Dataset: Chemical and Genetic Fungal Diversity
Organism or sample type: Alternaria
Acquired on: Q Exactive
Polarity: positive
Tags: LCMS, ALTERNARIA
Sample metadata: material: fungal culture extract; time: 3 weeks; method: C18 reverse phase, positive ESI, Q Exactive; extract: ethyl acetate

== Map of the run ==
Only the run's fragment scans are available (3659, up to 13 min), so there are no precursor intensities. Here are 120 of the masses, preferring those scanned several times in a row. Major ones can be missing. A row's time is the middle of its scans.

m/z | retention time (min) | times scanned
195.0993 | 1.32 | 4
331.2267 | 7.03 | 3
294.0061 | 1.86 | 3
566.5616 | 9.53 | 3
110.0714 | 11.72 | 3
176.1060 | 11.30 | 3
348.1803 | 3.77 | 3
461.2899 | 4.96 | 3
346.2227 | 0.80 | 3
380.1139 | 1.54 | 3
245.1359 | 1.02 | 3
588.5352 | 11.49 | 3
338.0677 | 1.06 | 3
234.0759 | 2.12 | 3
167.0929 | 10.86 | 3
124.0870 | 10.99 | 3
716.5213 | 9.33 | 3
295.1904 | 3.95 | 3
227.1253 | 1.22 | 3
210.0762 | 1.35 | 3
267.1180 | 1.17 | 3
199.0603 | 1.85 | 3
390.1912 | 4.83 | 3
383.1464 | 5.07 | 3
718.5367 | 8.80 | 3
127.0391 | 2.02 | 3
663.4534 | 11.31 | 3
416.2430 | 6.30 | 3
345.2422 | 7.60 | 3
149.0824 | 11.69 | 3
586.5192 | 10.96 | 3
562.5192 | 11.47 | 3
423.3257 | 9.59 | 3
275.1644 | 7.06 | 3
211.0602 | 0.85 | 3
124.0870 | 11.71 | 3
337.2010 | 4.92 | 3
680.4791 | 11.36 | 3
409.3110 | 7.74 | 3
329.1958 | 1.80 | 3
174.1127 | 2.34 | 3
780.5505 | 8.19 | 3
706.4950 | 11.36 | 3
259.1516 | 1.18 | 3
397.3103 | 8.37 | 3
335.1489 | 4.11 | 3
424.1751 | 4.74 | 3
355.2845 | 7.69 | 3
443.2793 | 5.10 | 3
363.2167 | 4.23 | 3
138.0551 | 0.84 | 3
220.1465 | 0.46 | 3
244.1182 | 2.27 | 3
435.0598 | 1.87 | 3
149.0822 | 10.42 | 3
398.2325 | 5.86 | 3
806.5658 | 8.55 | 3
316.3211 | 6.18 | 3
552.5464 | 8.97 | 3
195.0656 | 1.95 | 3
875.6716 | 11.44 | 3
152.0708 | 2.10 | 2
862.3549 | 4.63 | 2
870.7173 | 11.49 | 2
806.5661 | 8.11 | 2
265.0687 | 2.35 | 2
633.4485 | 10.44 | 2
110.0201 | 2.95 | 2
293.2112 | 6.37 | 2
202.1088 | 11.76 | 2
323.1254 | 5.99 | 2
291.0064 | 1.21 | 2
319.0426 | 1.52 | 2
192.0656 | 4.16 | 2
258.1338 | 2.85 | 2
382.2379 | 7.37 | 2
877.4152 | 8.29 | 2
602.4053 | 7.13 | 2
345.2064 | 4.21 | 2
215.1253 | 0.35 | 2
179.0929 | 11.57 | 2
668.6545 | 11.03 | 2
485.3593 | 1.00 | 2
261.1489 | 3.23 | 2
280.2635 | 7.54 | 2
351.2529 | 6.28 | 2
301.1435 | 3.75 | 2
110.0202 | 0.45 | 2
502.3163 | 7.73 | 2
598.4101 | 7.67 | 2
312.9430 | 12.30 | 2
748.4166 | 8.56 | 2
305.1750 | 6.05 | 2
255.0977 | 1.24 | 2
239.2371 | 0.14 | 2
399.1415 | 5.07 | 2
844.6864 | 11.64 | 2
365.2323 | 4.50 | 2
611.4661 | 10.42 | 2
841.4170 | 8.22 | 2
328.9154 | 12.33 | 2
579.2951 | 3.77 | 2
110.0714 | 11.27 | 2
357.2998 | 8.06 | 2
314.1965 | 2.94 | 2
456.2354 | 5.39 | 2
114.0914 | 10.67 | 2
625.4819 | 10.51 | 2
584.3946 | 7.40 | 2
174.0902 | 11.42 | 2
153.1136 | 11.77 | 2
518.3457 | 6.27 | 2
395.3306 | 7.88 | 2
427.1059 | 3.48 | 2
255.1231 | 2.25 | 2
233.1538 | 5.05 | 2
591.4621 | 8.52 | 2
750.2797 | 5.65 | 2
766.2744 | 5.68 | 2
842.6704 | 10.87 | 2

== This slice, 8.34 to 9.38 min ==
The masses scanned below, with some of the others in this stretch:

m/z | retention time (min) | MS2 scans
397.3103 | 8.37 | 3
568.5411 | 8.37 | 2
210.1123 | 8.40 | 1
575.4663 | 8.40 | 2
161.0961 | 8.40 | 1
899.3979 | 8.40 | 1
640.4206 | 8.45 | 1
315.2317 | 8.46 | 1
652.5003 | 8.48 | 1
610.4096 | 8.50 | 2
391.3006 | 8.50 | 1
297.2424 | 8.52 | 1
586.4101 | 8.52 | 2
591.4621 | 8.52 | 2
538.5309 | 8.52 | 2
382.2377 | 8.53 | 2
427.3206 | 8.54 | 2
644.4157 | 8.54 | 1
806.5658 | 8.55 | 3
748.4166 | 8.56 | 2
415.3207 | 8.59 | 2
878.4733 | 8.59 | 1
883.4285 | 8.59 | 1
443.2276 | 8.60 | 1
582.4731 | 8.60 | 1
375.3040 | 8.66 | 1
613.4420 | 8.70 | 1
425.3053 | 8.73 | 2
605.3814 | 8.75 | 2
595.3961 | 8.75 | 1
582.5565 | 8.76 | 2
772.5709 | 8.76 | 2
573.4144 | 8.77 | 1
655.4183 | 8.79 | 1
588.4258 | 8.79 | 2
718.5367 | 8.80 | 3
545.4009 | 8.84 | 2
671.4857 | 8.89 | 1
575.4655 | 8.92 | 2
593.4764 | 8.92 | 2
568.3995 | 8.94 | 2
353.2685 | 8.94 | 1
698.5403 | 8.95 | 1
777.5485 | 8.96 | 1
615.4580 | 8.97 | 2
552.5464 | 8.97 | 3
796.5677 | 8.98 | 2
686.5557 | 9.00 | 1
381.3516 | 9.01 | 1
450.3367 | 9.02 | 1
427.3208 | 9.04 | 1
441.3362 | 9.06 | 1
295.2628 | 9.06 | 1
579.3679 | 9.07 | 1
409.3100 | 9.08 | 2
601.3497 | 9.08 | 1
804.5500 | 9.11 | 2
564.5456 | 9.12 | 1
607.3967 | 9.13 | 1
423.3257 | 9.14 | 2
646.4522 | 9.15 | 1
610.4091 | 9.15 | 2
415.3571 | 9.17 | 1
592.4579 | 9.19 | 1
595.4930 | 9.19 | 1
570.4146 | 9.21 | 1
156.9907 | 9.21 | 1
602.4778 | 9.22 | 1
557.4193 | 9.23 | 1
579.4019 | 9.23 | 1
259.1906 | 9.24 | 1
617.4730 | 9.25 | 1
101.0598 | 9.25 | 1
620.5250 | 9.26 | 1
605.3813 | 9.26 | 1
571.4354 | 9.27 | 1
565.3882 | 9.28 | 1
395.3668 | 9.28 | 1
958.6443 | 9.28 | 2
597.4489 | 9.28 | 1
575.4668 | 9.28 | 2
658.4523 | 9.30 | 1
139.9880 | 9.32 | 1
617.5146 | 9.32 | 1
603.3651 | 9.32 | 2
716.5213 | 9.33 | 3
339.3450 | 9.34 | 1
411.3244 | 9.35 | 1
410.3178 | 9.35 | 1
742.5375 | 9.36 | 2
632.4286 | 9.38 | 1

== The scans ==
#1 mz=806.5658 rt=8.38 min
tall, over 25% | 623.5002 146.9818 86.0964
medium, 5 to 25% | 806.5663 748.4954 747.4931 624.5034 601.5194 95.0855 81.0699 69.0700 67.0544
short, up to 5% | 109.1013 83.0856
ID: Likely formula C44H82NO8P ([M+Na]+, ion C44H82NNaO8P+). Class: Glycerophospholipids.
Fragment ions:
  806.5663: C44H82NNaO8P+ (precursor)
  747.4931: C41H73NaO8P+ (C3H9N lost)
  601.5194: C39H69O4+
  146.9818: C2H5NaO4P+
  109.1013: C8H13+
  95.0855: C7H11+
  86.0964: C5H12N+
  83.0856: C6H11+
  81.0699: C6H9+
  69.0700: C5H9+
  67.0544: C5H7+

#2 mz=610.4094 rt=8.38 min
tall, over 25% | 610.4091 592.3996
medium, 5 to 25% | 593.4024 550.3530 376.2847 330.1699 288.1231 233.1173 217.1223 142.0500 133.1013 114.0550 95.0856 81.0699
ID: Tentative composition C37H56NO6+. This scan alone may not settle the call.
Fragment ions:
  610.4091: C37H56NO6+ (precursor)
  592.3996: C37H54NO5+ (H2O lost)
  550.3530: C34H48NO5+ (C3H8O lost)
  376.2847: C23H38NO3+
  330.1699: C19H24NO4+
  288.1231: C16H18NO4+
  233.1173: C14H17O3+
  217.1223: C14H17O2+
  142.0500: C6H8NO3+
  133.1013: C10H13+
  114.0550: C5H8NO2+
  95.0856: C7H11+
  81.0699: C6H9+

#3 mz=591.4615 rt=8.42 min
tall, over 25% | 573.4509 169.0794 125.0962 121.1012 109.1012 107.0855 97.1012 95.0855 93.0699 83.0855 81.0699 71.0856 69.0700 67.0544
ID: Ion formula C36H63O6+; adduct and structure open.
Fragment ions:
  573.4509: C36H61O5+ (H2O lost)
  125.0962: C8H13O+
  121.1012: C9H13+
  109.1012: C8H13+
  107.0855: C8H11+
  97.1012: C7H13+
  95.0855: C7H11+
  93.0699: C7H9+
  83.0855: C6H11+
  81.0699: C6H9+
  71.0856: C5H11+
  69.0700: C5H9+
  67.0544: C5H7+

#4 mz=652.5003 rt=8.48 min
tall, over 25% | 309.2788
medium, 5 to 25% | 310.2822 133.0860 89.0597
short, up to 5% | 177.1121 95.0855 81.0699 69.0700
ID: [M+NH4]+ of C34H66O10; a weak lead is CCCCCCCCC=CCCCCCCCC(=O)OCCOCCOCCOCCOCCOCCOCCOCCO or something close to it. Class: Fatty Acyls.
Fragment ions:
  309.2788: C20H37O2+

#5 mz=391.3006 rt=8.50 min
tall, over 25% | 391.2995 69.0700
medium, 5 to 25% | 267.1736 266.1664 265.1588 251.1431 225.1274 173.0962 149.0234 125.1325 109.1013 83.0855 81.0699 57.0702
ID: Formula candidates: C28H39O+, score 0.56. If C28H39O+: assigned ions: 267.1736 C19H23O+, 265.1588 C19H21O+, 251.1431 C18H19O+, 225.1274 C16H17O+, 173.0962 C12H13O+, 125.1325 C9H17+, 109.1013 C8H13+, 83.0855 C6H11+, 81.0699 C6H9+, 69.0700 C5H9+, 57.0702 C4H9+.

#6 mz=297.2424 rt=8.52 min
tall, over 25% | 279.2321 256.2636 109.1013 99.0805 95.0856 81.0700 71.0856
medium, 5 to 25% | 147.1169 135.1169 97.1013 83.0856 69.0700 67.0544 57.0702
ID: Ion formula C18H33O3+; adduct and structure open.
Fragment ions:
  279.2321: C18H31O2+ (H2O lost)
  147.1169: C11H15+
  135.1169: C10H15+
  109.1013: C8H13+
  99.0805: C6H11O+
  97.1013: C7H13+
  95.0856: C7H11+
  83.0856: C6H11+
  81.0700: C6H9+
  71.0856: C5H11+
  69.0700: C5H9+
  67.0544: C5H7+
  57.0702: C4H9+

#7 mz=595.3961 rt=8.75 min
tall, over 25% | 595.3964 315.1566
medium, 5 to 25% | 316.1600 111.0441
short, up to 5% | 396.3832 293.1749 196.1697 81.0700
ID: Tentative composition C35H56NaO6+. Another ion of the same compound would help confirm this.
Fragment ions:
  595.3964: C35H56NaO6+ (precursor)
  315.1566: C17H24NaO4+
  111.0441: C6H7O2+

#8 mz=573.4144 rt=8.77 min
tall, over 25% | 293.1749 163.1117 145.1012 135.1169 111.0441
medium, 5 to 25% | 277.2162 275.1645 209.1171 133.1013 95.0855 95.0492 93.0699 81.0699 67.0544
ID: Tentative composition C35H57O6+.
Fragment ions:
  293.1749: C17H25O4+
  277.2162: C18H29O2+
  275.1645: C17H23O3+
  209.1171: C12H17O3+
  163.1117: C11H15O+
  145.1012: C11H13+
  135.1169: C10H15+
  133.1013: C10H13+
  111.0441: C6H7O2+
  95.0855: C7H11+
  95.0492: C6H7O+
  93.0699: C7H9+
  81.0699: C6H9+
  67.0544: C5H7+

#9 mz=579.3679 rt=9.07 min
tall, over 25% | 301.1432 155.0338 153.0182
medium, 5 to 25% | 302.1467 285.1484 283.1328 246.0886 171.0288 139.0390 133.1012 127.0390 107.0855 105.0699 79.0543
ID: Tentative composition C36H51O6+.
Fragment ions:
  301.1432: C18H21O4+
  285.1484: C18H21O3+
  283.1328: C18H19O3+
  246.0886: C14H14O4+•
  171.0288: C7H7O5+
  155.0338: C7H7O4+
  153.0182: C7H5O4+
  139.0390: C7H7O3+
  133.1012: C10H13+
  127.0390: C6H7O3+
  107.0855: C8H11+
  105.0699: C8H9+
  79.0543: C6H7+

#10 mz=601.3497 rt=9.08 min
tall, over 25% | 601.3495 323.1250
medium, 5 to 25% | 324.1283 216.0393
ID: Likely formula C36H50O6 ([M+Na]+, ion C36H50NaO6+).
Fragment ions:
  601.3495: C36H50NaO6+ (precursor)
  323.1250: C18H20NaO4+

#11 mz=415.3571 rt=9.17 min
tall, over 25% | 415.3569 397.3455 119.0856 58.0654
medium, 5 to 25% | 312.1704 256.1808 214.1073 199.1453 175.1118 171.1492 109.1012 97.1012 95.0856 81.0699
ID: Likely formula C28H46O2 ([M+H]+, ion C28H47O2+).
Fragment ions:
  415.3569: C28H47O2+ (precursor)
  397.3455: C28H45O+ (H2O lost)
  175.1118: C12H15O+
  119.0856: C9H11+
  109.1012: C8H13+
  97.1012: C7H13+
  95.0856: C7H11+
  81.0699: C6H9+
Possible structures for C28H46O2 [M+H]+ (probability):
  CC(C)C(C)CCC(C)C1CCC2C3C(C=O)=C4CC(O)CCC4(C)C3CCC12C: 0.10
  CCC(CCCC1CCC2C3C(=O)C=C4CC(O)CCC4(C)C3CCC12C)C(C)C: 0.03
  something else: 0.87

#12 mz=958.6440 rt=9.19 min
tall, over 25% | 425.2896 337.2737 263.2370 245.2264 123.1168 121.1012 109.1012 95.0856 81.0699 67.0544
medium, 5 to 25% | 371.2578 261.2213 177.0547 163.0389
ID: By mass alone: 123.1168 C9H15+, 121.1012 C9H13+, 109.1012 C8H13+, 95.0856 C7H11+, 81.0699 C6H9+, 67.0544 C5H7+.

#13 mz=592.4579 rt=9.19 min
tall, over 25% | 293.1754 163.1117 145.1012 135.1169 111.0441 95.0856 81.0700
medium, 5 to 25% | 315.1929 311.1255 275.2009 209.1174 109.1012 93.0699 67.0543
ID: Tentative composition C35H62NO6+.
Fragment ions:
  293.1754: C17H25O4+
  275.2009: C18H27O2+
  209.1174: C12H17O3+
  163.1117: C11H15O+
  145.1012: C11H13+
  135.1169: C10H15+
  111.0441: C6H7O2+
  109.1012: C8H13+
  95.0856: C7H11+
  93.0699: C7H9+
  81.0700: C6H9+
  67.0543: C5H7+

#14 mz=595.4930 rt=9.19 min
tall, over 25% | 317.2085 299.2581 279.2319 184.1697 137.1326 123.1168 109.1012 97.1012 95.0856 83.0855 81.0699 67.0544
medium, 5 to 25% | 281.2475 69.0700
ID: Tentative composition C36H67O6+.
Fragment ions:
  299.2581: C18H35O3+
  281.2475: C18H33O2+
  279.2319: C18H31O2+
  137.1326: C10H17+
  123.1168: C9H15+
  109.1012: C8H13+
  97.1012: C7H13+
  95.0856: C7H11+
  83.0855: C6H11+
  81.0699: C6H9+
  69.0700: C5H9+
  67.0544: C5H7+

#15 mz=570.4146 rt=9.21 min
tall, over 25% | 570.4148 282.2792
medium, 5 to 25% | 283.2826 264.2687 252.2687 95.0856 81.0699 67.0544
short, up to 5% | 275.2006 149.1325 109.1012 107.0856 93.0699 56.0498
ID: Ion formula C35H56NO5+; adduct and structure open.
Fragment ions:
  570.4148: C35H56NO5+ (precursor)
  282.2792: C18H36NO+
  275.2006: C18H27O2+
  264.2687: C18H34N+
  252.2687: C17H34N+
  149.1325: C11H17+
  95.0856: C7H11+
  93.0699: C7H9+
  81.0699: C6H9+
  67.0544: C5H7+
  56.0498: C3H6N+

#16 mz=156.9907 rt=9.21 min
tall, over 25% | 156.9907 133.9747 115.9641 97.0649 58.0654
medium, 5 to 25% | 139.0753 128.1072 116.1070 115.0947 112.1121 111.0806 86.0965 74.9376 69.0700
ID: No annotation.

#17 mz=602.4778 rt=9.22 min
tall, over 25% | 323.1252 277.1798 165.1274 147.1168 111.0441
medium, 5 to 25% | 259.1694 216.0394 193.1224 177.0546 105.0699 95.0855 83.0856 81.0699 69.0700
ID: By mass alone: 165.1274 C11H17O+, 147.1168 C11H15+, 111.0441 C6H7O2+, 105.0699 C8H9+, 95.0855 C7H11+, 83.0856 C6H11+, 81.0699 C6H9+, 69.0700 C5H9+.

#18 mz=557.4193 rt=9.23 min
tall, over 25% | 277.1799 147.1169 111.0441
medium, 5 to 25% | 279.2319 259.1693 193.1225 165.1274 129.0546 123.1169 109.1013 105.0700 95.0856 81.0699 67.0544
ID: Formula candidates: C35H57O5+, score 0.81. If C35H57O5+: assigned product ions: 279.2319 C18H31O2+, 277.1799 C17H25O3+, 259.1693 C17H23O2+, 193.1225 C12H17O2+, 165.1274 C11H17O+, 147.1169 C11H15+, 129.0546 C6H9O3+, 123.1169 C9H15+, 111.0441 C6H7O2+, 109.1013 C8H13+, 105.0700 C8H9+, 95.0856 C7H11+, 81.0699 C6H9+, 67.0544 C5H7+.

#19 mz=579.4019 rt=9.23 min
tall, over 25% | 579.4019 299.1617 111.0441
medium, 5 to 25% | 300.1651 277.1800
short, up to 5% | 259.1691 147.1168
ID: Likely formula C35H56O5 ([M+Na]+, ion C35H56NaO5+). Another ion of the same compound would help confirm this.
Fragment ions:
  579.4019: C35H56NaO5+ (precursor)
  299.1617: C17H24NaO3+
  277.1800: C17H25O3+
  111.0441: C6H7O2+

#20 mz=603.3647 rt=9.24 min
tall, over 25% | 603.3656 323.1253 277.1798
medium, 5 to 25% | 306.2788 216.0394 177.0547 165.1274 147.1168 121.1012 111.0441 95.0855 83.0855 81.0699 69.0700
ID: Likely formula C36H52O6 ([M+Na]+, ion C36H52NaO6+). This scan alone may not settle the call.
Fragment ions:
  603.3656: C36H52NaO6+ (precursor)
  323.1253: C18H20NaO4+
  277.1798: C17H25O3+
  216.0394: C10H9NaO4+•
  177.0547: C10H9O3+
  165.1274: C11H17O+
  147.1168: C11H15+
  121.1012: C9H13+
  111.0441: C6H7O2+
  95.0855: C7H11+
  83.0855: C6H11+
  81.0699: C6H9+
  69.0700: C5H9+

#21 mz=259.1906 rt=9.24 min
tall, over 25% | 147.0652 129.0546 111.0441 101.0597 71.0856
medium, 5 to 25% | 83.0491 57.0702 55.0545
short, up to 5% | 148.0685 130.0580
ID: Likely Mono(2-ethylhexyl) adipate, CCCCC(CC)COC(=O)CCCCC(=O)O or a close isomer (C14H26O4, [M+H]+). Class: Fatty Acyls.
Fragment ions:
  147.0652: C6H11O4+
  129.0546: C6H9O3+
  111.0441: C6H7O2+
  101.0597: C5H9O2+
  83.0491: C5H7O+
  71.0856: C5H11+
  57.0702: C4H9+
  55.0545: C4H7+
Possible structures for C14H26O4 [M+H]+ (probability):
  Mono(2-ethylhexyl) adipate, CCCCC(CC)COC(=O)CCCCC(=O)O: 0.40
  Diisobutyl adipate, CC(C)COC(=O)CCCCC(=O)OCC(C)C: 0.04
  something else: 0.56

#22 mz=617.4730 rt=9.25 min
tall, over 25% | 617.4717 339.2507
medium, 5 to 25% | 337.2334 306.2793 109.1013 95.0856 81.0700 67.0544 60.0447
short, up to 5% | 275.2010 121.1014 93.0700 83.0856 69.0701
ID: By mass alone: 121.1014 C9H13+, 109.1013 C8H13+, 95.0856 C7H11+, 93.0700 C7H9+, 83.0856 C6H11+, 81.0700 C6H9+, 69.0701 C5H9+, 67.0544 C5H7+, 60.0447 C2H6NO+.

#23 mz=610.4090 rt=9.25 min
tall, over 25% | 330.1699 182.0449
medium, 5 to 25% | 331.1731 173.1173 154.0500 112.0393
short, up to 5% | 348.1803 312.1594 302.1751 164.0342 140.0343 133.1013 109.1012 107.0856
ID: Tentative composition C37H56NO6+. This scan alone may not settle the call.
Fragment ions:
  330.1699: C19H24NO4+
  302.1751: C18H24NO3+
  182.0449: C8H8NO4+
  173.1173: C9H17O3+
  154.0500: C7H8NO3+
  140.0343: C6H6NO3+
  112.0393: C5H6NO2+

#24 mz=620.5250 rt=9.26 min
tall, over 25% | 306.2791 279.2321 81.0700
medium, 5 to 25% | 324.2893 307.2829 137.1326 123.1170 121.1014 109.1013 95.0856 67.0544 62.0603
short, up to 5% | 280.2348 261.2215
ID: Tentative composition C38H70NO5+.
Fragment ions:
  324.2893: C20H38NO2+
  306.2791: C20H36NO+
  279.2321: C18H31O2+
  261.2215: C18H29O+
  137.1326: C10H17+
  123.1170: C9H15+
  121.1014: C9H13+
  109.1013: C8H13+
  95.0856: C7H11+
  81.0700: C6H9+
  67.0544: C5H7+
  62.0603: C2H8NO+

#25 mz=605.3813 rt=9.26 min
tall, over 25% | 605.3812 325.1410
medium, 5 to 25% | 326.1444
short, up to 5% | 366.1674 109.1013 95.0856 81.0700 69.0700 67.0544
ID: Ion formula C36H54NaO6+; adduct and structure open.
Fragment ions:
  605.3812: C36H54NaO6+ (precursor)
  325.1410: C18H22NaO4+

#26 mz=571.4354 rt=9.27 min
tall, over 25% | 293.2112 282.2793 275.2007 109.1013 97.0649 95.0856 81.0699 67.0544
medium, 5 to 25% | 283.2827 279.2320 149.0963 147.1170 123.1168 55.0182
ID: Formula candidates: C36H59O5+, score 0.75. If C36H59O5+: fragment formulas: 293.2112 C18H29O3+, 279.2320 C18H31O2+, 275.2007 C18H27O2+, 149.0963 C10H13O+, 147.1170 C11H15+, 123.1168 C9H15+, 109.1013 C8H13+, 97.0649 C6H9O+, 95.0856 C7H11+, 81.0699 C6H9+, 67.0544 C5H7+, 55.0182 C3H3O+.

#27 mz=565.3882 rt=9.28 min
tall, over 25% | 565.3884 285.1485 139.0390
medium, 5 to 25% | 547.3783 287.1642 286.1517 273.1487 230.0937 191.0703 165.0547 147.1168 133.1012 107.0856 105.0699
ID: Formula candidates: C36H53O5+, score 0.85; C28H57N2O7S+, score 0.14. If C36H53O5+: assigned ions: 547.3783 C36H51O4+, 287.1642 C18H23O3+, 285.1485 C18H21O3+, 273.1487 C17H21O3+, 191.0703 C11H11O3+, 165.0547 C9H9O3+, 147.1168 C11H15+, 139.0390 C7H7O3+, 133.1012 C10H13+, 107.0856 C8H11+, 105.0699 C8H9+. Precursor loses H2O to 547.3783.

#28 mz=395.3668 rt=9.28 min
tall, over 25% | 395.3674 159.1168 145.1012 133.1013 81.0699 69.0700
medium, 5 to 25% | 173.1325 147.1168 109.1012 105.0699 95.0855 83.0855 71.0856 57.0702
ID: Likely formula C29H50O2 ([M+H-2H2O]+, ion C29H47+). Class: Steroids and steroid derivatives.
Fragment ions:
  395.3674: C29H47+ (precursor)
  173.1325: C13H17+
  159.1168: C12H15+
  147.1168: C11H15+
  145.1012: C11H13+
  133.1013: C10H13+
  109.1012: C8H13+
  105.0699: C8H9+
  95.0855: C7H11+
  83.0855: C6H11+
  81.0699: C6H9+
  71.0856: C5H11+
  69.0700: C5H9+
  57.0702: C4H9+

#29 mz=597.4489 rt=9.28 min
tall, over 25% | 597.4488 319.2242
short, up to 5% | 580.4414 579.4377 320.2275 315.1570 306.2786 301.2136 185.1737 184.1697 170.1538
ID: Tentative composition C36H62NaO5+.
Fragment ions:
  597.4488: C36H62NaO5+ (precursor)
  579.4377: C36H60NaO4+ (H2O lost)
  319.2242: C18H32NaO3+
  301.2136: C18H30NaO2+
Possible structures for C36H62O5 [M+Na]+ (probability):
  CCC=CCC=CCC(O)CCCCCCCCC(=O)OC(CC=CCC=CCC)CCCCCCCCC(=O)O: 0.10
  CCC=CCCC(O)CC=CCCCCCCCC(=O)OC(CC=CCCCCCCCC(=O)O)CCC=CCC: 0.05
  something else: 0.85

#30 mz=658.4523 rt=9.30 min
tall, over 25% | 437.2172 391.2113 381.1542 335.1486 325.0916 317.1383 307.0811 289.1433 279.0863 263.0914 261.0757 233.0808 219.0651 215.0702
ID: Tentative composition C35H64NO10+.
Fragment ions:
  335.1486: C18H23O6+
  325.0916: C15H17O8+
  317.1383: C18H21O5+
  307.0811: C15H15O7+
  289.1433: C17H21O4+
  279.0863: C14H15O6+
  263.0914: C14H15O5+
  261.0757: C14H13O5+
  233.0808: C13H13O4+
  219.0651: C12H11O4+
  215.0702: C13H11O3+

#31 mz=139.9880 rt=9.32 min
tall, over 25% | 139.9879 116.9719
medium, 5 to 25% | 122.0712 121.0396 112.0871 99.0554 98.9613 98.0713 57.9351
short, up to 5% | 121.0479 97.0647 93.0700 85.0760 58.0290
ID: No confident match or formula.

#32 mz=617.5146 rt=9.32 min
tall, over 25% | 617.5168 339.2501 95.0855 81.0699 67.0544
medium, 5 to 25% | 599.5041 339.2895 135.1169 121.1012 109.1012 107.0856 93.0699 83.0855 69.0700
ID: Tentative composition C39H69O5+.
Fragment ions:
  617.5168: C39H69O5+ (precursor)
  599.5041: C39H67O4+ (H2O lost)
  339.2895: C21H39O3+
  135.1169: C10H15+
  121.1012: C9H13+
  109.1012: C8H13+
  107.0856: C8H11+
  95.0855: C7H11+
  93.0699: C7H9+
  83.0855: C6H11+
  81.0699: C6H9+
  69.0700: C5H9+
  67.0544: C5H7+

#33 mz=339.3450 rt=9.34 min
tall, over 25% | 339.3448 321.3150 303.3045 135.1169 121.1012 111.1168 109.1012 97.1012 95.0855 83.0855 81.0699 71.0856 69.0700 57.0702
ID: Likely formula C22H43NO ([M+H]+, ion C22H44NO+). The selected precursor is its M+1 isotope peak.

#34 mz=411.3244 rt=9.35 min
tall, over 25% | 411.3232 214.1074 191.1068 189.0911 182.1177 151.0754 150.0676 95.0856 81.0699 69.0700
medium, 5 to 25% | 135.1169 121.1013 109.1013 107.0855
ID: By mass alone: 135.1169 C10H15+, 121.1013 C9H13+, 109.1013 C8H13+, 107.0855 C8H11+, 95.0856 C7H11+, 81.0699 C6H9+, 69.0700 C5H9+.

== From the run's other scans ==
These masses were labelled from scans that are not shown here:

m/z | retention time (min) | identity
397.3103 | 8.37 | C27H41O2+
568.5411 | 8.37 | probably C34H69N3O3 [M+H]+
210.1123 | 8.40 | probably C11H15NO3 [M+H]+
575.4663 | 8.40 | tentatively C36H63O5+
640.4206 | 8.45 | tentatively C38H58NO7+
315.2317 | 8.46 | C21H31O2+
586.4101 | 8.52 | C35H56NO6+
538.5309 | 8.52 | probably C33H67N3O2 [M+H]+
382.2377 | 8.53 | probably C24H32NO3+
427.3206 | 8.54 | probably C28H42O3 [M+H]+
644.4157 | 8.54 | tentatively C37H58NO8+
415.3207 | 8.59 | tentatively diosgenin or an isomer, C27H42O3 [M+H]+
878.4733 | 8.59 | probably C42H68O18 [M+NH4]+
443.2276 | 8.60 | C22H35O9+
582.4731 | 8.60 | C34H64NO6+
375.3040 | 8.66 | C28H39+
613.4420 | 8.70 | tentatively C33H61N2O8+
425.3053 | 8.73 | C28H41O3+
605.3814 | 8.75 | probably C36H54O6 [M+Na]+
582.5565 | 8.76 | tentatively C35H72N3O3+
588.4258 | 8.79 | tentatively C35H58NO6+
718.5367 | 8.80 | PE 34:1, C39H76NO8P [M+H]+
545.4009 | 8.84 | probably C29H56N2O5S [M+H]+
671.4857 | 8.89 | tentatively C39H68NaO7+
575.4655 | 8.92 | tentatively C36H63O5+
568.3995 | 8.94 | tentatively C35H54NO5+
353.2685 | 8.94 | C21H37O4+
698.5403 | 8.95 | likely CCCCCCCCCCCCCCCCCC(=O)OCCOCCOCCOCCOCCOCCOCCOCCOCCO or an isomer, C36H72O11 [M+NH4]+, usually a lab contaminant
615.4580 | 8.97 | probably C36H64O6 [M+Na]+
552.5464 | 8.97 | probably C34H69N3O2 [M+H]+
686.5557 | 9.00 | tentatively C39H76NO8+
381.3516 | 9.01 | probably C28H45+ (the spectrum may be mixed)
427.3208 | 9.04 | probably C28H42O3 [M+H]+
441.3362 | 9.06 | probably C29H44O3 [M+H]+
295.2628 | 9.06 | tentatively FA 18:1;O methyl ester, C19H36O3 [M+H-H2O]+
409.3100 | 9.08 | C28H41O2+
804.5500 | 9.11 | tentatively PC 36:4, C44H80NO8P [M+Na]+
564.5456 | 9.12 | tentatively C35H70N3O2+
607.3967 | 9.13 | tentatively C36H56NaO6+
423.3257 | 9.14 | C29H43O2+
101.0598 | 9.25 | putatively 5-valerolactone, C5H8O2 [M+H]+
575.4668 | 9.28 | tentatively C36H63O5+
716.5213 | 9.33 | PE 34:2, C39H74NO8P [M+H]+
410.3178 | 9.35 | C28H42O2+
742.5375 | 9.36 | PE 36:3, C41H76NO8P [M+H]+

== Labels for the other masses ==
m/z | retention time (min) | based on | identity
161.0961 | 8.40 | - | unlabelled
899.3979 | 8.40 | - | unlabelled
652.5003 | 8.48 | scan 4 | tentatively CCCCCCCCC=CCCCCCCCC(=O)OCCOCCOCCOCCOCCOCCOCCOCCO or an isomer, C34H66O10 [M+NH4]+, usually a lab contaminant
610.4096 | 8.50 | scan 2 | tentatively C37H56NO6+
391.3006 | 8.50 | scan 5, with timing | probably [M+H-2H2O]+ of the molecule that gives 427.3206 (C28H42O3)
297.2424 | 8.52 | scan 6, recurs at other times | C18H33O3+ (perhaps background, or a peak's tail)
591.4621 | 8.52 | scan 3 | C36H63O6+
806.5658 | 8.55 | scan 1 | probably C44H82NO8P [M+Na]+
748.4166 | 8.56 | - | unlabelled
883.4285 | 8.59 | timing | probably [M+Na]+ of the molecule that gives 878.4733 (C42H68O18)
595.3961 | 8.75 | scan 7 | tentatively C35H56NaO6+
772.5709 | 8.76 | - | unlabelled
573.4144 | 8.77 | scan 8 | tentatively C35H57O6+
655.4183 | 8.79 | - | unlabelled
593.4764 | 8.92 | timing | probably [M+H]+ of the molecule that gives 615.4580 (C36H64O6)
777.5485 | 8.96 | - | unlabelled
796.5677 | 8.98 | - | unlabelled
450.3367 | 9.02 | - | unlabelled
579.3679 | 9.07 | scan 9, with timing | probably [M+H]+ of the molecule that gives 601.3497 (C36H50O6)
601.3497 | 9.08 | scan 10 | probably C36H50O6 [M+Na]+
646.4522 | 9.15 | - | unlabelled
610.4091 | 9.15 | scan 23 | tentatively C37H56NO6+
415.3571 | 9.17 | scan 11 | probably C28H46O2 [M+H]+
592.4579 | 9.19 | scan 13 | tentatively C35H62NO6+
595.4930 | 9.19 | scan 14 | tentatively C36H67O6+
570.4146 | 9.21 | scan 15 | C35H56NO5+
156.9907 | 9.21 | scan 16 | unlabelled
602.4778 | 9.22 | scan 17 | unlabelled
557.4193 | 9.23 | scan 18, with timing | probably [M+H]+ of the molecule that gives 579.4019 (C35H56O5)
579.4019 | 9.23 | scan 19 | probably C35H56O5 [M+Na]+
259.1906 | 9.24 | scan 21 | likely Mono(2-ethylhexyl) adipate or an isomer, C14H26O4 [M+H]+, usually a lab contaminant
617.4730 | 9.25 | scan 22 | unlabelled
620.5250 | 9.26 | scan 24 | tentatively C38H70NO5+
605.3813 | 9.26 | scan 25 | C36H54NaO6+
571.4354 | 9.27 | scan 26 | unlabelled
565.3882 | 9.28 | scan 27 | unlabelled
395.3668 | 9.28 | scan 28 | probably C29H50O2 [M+H-2H2O]+
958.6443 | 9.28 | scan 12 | unlabelled
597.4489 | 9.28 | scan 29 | tentatively C36H62NaO5+
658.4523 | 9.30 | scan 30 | tentatively C35H64NO10+
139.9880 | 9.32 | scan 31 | unlabelled
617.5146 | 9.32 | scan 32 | tentatively C39H69O5+
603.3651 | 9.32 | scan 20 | probably C36H52O6 [M+Na]+
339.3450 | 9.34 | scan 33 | perhaps an isotope peak of C22H44NO+
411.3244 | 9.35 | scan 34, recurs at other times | unlabelled (perhaps background, or a peak's tail)
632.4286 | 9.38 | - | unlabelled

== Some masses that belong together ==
- At 8.54 min, 2 masses probably come from one molecule, C28H42O3: 427.3206 [M+H]+ and 391.3006 [M+H-2H2O]+.
- At 8.59 min, 2 masses probably come from one molecule, C42H68O18: 878.4733 [M+NH4]+ and 883.4285 [M+Na]+.
- At 8.97 min, 2 masses probably come from one molecule, C36H64O6: 615.4580 [M+Na]+ and 593.4764 [M+H]+.
- At 9.08 min, 2 masses probably come from one molecule, C36H50O6: 601.3497 [M+Na]+ and 579.3679 [M+H]+.
- At 9.23 min, 2 masses probably come from one molecule, C35H56O5: 579.4019 [M+Na]+ and 557.4193 [M+H]+.